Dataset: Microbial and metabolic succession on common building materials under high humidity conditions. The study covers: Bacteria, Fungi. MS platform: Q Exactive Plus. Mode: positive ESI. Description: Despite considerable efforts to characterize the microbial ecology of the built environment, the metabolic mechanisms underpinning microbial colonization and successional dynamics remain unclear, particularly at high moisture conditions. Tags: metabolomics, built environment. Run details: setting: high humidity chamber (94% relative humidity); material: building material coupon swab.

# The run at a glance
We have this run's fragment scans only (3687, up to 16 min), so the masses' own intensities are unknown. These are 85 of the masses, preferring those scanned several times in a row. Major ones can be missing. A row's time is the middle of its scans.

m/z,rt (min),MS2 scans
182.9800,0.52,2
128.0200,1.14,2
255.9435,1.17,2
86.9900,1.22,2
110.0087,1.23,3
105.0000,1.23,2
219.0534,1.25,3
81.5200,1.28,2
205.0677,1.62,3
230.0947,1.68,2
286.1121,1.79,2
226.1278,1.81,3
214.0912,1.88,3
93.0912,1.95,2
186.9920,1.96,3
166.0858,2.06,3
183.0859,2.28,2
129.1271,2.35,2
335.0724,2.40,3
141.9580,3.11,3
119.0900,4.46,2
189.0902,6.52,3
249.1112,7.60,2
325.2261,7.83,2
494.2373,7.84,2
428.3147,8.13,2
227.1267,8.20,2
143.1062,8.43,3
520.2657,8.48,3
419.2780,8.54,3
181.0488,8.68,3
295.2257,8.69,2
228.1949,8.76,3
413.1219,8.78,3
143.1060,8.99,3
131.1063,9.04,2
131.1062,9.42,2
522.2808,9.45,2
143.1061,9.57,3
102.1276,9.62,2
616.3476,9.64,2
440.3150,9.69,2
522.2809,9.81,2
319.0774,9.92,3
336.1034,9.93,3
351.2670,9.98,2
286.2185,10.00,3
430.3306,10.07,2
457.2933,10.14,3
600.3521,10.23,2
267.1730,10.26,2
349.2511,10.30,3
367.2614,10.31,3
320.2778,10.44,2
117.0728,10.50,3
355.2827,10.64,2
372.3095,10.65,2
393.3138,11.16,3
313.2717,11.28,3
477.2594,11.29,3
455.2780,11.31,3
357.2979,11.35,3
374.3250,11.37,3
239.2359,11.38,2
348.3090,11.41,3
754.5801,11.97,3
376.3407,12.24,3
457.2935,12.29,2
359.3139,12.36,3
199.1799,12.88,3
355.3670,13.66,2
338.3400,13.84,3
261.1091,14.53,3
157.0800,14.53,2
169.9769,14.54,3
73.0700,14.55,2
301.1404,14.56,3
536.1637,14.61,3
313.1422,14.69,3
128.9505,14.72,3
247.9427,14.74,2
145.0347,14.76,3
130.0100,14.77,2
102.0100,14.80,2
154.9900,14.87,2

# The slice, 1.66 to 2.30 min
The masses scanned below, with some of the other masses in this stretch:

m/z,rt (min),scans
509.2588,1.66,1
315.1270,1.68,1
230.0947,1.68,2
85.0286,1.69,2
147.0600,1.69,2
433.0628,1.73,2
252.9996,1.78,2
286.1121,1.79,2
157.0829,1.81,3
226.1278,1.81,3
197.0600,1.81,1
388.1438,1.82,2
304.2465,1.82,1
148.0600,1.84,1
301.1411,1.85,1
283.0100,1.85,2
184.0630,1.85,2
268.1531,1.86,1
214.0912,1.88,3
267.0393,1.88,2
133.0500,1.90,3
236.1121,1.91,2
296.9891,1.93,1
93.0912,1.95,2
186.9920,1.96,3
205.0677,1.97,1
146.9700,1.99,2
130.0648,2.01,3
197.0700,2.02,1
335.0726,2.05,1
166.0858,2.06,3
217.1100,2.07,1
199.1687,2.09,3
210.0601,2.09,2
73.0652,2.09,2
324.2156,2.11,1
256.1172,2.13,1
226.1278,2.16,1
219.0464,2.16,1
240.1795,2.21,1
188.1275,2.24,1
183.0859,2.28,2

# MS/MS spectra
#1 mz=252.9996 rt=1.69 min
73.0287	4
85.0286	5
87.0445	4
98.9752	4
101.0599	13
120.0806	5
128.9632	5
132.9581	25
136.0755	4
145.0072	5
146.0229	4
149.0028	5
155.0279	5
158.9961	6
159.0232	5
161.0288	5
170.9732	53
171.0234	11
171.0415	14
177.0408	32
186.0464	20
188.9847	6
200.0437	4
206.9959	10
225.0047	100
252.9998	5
Precursor loses CO to 225.0047, CH2O2 to 206.9959. No formula scored well. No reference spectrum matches.

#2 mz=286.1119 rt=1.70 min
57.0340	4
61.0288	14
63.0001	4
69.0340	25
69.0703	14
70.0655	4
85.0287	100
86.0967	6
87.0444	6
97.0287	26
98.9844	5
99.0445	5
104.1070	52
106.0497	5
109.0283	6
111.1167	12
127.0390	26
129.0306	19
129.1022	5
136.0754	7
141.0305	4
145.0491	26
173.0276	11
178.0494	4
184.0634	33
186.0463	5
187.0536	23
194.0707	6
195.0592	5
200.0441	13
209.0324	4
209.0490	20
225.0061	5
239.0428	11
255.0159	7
Best ion formula, uncertain: C9H20NO9+.
Annotated peaks: 57.0340 C3H5O+; 61.0288 C2H5O2+; 69.0340 C4H5O+; 69.0703 C5H9+; 85.0287 C4H5O2+; 87.0444 C4H7O2+; 97.0287 C5H5O2+; 99.0445 C5H7O2+; 109.0283 C6H5O2+; 111.1167 C8H15+; 127.0390 C6H7O3+; 145.0491 C6H9O4+

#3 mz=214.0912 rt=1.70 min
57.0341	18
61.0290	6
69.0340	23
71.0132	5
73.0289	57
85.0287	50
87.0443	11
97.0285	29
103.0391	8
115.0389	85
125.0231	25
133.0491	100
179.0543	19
Likely formula C6H12O7 ([M+NH4]+, ion C6H16NO7+).
Ranked candidates for C6H12O7 [M+NH4]+: Gluconic acid, O=C(O)C(O)C(O)C(O)C(O)CO 0.49; 1-(dioxiran-3-yl)pentane-1,2,3,4,5-pentol, OCC(O)C(O)C(O)C(O)C1OO1 0.07; 2,3,4,4,5-pentahydroxyhexanoic acid, CC(O)C(O)(O)C(O)C(O)C(=O)O 0.06; 2,3,4,4,6-pentahydroxyhexanoic acid, O=C(O)C(O)C(O)C(O)(O)CCO 0.06; other 0.32
Annotated peaks: 57.0341 C3H5O+; 61.0290 C2H5O2+; 69.0340 C4H5O+; 71.0132 C3H3O2+; 73.0289 C3H5O2+; 85.0287 C4H5O2+; 87.0443 C4H7O2+; 97.0285 C5H5O2+; 103.0391 C4H7O3+; 115.0389 C5H7O3+; 125.0231 C6H5O3+; 133.0491 C5H9O4+; 179.0543 C6H11O6+ (loss of H2O + NH3)

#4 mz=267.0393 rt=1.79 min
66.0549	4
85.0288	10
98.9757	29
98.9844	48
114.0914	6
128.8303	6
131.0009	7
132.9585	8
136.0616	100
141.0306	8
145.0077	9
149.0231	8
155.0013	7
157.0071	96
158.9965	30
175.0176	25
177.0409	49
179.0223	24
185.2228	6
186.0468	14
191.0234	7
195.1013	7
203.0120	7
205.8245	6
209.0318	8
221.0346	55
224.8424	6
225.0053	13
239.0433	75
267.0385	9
Precursor loses CH2O2 to 221.0346. Fragments with one fitting formula: 85.0288 C4H5O2+. No formula scored well. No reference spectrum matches.

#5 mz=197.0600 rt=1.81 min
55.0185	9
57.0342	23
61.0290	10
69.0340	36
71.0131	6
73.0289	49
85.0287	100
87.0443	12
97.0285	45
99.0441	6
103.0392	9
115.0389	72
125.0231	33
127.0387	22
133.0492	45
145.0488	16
Fragments with one fitting formula: 103.0392 C4H7O3+, 87.0443 C4H7O2+, 73.0289 C3H5O2+, 61.0290 C2H5O2+, 57.0342 C3H5O+. No formula scored well. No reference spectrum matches.

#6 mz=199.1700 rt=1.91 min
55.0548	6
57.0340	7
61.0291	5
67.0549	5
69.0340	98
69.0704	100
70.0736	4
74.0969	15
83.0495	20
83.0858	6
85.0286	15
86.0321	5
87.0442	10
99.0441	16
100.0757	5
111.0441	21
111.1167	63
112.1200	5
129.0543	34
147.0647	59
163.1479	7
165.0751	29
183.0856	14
Composition C12H23O2+; not identified further.
Annotated peaks: 55.0548 C4H7+; 57.0340 C3H5O+; 61.0291 C2H5O2+; 67.0549 C5H7+; 69.0340 C4H5O+; 69.0704 C5H9+; 83.0495 C5H7O+; 83.0858 C6H11+; 85.0286 C4H5O2+; 87.0442 C4H7O2+; 99.0441 C5H7O2+; 111.1167 C8H15+ (loss of C4H8O2); 163.1479 C12H19+ (loss of 2 H2O)

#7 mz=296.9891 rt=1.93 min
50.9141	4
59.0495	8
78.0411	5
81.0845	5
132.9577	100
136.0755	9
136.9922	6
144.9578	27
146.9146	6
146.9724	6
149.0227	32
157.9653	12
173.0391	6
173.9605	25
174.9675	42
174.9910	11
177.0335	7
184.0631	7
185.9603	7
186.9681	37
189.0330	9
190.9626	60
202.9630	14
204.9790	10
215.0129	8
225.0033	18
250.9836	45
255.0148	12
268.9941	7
Reads as inorganic or metal-containing ion.

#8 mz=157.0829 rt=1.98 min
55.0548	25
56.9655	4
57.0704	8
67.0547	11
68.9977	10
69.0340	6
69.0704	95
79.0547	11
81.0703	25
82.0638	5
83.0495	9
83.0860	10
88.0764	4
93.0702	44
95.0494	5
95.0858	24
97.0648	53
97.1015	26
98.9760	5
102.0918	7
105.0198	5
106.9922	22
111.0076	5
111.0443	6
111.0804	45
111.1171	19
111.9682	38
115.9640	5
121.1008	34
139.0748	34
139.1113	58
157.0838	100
Best ion formula, uncertain: C6H14NaO3+. A better scan would help confirm this.

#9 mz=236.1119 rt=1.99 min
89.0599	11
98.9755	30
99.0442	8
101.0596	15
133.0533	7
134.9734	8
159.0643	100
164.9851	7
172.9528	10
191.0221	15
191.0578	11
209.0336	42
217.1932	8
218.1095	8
Best ion formula, uncertain: C9H18NO6+.
Ranked candidates for C9H14O6 [M+NH4]+: triacetin, CC(=O)OCC(COC(C)=O)OC(C)=O 0.33; other 0.67
Annotated peaks: 89.0599 C4H9O2+; 99.0442 C5H7O2+; 101.0596 C5H9O2+; 159.0643 C7H11O4+ (loss of C2H7NO2)

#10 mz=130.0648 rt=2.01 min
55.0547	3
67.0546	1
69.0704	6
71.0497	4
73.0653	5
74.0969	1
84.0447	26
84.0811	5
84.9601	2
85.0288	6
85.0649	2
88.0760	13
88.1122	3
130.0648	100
Fragments with one fitting formula: 85.0288 C4H5O2+, 73.0653 C4H9O+, 71.0497 C4H7O+, 69.0704 C5H9+, 55.0547 C4H7+. No formula scored well. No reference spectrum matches.

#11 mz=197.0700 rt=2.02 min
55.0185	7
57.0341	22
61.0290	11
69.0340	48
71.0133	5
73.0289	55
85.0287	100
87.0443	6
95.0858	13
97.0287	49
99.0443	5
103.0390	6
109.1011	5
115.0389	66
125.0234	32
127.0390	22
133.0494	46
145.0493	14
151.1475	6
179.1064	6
Fragments with one fitting formula: 103.0390 C4H7O3+, 87.0443 C4H7O2+, 73.0289 C3H5O2+, 69.0340 C4H5O+, 61.0290 C2H5O2+, 57.0341 C3H5O+, 55.0185 C3H3O+. No formula scored well. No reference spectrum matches.

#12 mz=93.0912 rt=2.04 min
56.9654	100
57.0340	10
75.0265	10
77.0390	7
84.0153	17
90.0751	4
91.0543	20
No formula scored well. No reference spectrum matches.

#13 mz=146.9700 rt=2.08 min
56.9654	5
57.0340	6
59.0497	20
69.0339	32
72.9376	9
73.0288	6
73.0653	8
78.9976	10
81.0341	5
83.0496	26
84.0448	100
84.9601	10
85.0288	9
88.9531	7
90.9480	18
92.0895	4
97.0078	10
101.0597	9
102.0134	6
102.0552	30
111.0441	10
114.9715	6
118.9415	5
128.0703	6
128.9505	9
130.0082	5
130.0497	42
No formula scored well. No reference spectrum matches.

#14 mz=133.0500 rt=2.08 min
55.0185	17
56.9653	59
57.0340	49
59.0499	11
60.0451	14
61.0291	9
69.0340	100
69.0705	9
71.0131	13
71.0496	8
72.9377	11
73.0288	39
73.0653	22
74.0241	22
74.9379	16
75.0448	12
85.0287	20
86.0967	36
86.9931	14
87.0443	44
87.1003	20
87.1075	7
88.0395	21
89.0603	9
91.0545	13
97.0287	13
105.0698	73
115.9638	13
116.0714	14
Precursor loses 2 H2O to 97.0287, CH2O2 to 87.0443, C2H4O2 to 73.0288, CH2O2 + H2O to 69.0340. Fragments with one fitting formula: 89.0603 C4H9O2+, 88.0395 C3H6NO2+, 87.0443 C4H7O2+, 85.0287 C4H5O2+, 75.0448 C3H7O2+, 74.0241 C2H4NO2+, 73.0653 C4H9O+, 73.0288 C3H5O2+, 71.0496 C4H7O+, 71.0131 C3H3O2+, 69.0340 C4H5O+, 61.0291 C2H5O2+, 60.0451 C2H6NO+, 59.0499 C3H7O+, 57.0340 C3H5O+, 55.0185 C3H3O+. No formula scored well. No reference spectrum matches.

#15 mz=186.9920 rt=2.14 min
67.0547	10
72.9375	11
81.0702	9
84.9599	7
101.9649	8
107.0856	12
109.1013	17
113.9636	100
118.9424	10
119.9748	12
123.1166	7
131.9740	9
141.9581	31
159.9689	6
Reads as inorganic or metal-containing ion.

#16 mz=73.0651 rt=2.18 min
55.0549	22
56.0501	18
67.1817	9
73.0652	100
Likely formula C4H8O ([M+H]+, ion C4H9O+).

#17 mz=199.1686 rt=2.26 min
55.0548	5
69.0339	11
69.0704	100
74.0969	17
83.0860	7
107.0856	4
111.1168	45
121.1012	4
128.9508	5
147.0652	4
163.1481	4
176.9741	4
Composition C12H23O2+; not identified further.
Annotated peaks: 55.0548 C4H7+; 69.0339 C4H5O+; 69.0704 C5H9+; 83.0860 C6H11+; 107.0856 C8H11+; 111.1168 C8H15+ (loss of C4H8O2); 121.1012 C9H13+; 163.1481 C12H19+ (loss of 2 H2O)

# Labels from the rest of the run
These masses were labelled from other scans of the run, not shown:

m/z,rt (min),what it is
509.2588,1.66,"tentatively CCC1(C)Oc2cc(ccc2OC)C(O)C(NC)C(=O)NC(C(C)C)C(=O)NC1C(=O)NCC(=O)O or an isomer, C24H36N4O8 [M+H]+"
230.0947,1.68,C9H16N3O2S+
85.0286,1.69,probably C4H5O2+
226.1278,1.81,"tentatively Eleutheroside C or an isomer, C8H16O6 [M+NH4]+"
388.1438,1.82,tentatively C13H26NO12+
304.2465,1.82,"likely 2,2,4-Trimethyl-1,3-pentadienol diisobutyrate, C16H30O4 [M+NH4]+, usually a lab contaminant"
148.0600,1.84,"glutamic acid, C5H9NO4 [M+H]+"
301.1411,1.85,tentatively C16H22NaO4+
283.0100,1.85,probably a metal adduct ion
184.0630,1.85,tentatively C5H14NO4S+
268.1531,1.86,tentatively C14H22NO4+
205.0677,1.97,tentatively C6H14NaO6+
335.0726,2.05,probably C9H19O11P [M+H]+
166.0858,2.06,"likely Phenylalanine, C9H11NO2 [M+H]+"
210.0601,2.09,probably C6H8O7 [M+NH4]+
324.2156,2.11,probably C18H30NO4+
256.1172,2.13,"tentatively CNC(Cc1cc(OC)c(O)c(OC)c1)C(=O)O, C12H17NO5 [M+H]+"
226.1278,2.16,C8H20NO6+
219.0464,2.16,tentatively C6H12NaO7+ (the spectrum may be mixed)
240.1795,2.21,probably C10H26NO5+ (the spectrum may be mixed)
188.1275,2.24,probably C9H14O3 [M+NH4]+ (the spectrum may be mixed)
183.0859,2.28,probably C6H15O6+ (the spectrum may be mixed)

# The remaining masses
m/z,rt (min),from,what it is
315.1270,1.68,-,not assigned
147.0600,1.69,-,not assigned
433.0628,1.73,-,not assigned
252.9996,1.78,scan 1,not assigned
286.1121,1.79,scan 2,tentatively C9H20NO9+
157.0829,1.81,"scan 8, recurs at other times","tentatively C6H14NaO3+ (perhaps background, or a peak's tail)"
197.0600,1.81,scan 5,not assigned
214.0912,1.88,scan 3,probably C6H12O7 [M+NH4]+
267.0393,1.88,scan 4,not assigned
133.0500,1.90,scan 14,not assigned
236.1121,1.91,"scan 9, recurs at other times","tentatively C9H18NO6+ (perhaps background, or a peak's tail)"
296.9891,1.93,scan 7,probably an inorganic or metal-containing ion
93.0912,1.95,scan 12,not assigned
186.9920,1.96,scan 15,probably an inorganic or metal-containing ion
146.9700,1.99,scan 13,not assigned
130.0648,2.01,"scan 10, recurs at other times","not assigned (perhaps background, or a peak's tail)"
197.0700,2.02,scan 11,not assigned
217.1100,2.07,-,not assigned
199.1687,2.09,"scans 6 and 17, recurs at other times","C12H23O2+ (perhaps background, or a peak's tail)"
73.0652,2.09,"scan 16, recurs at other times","probably C4H8O [M+H]+ (perhaps background, or a peak's tail)"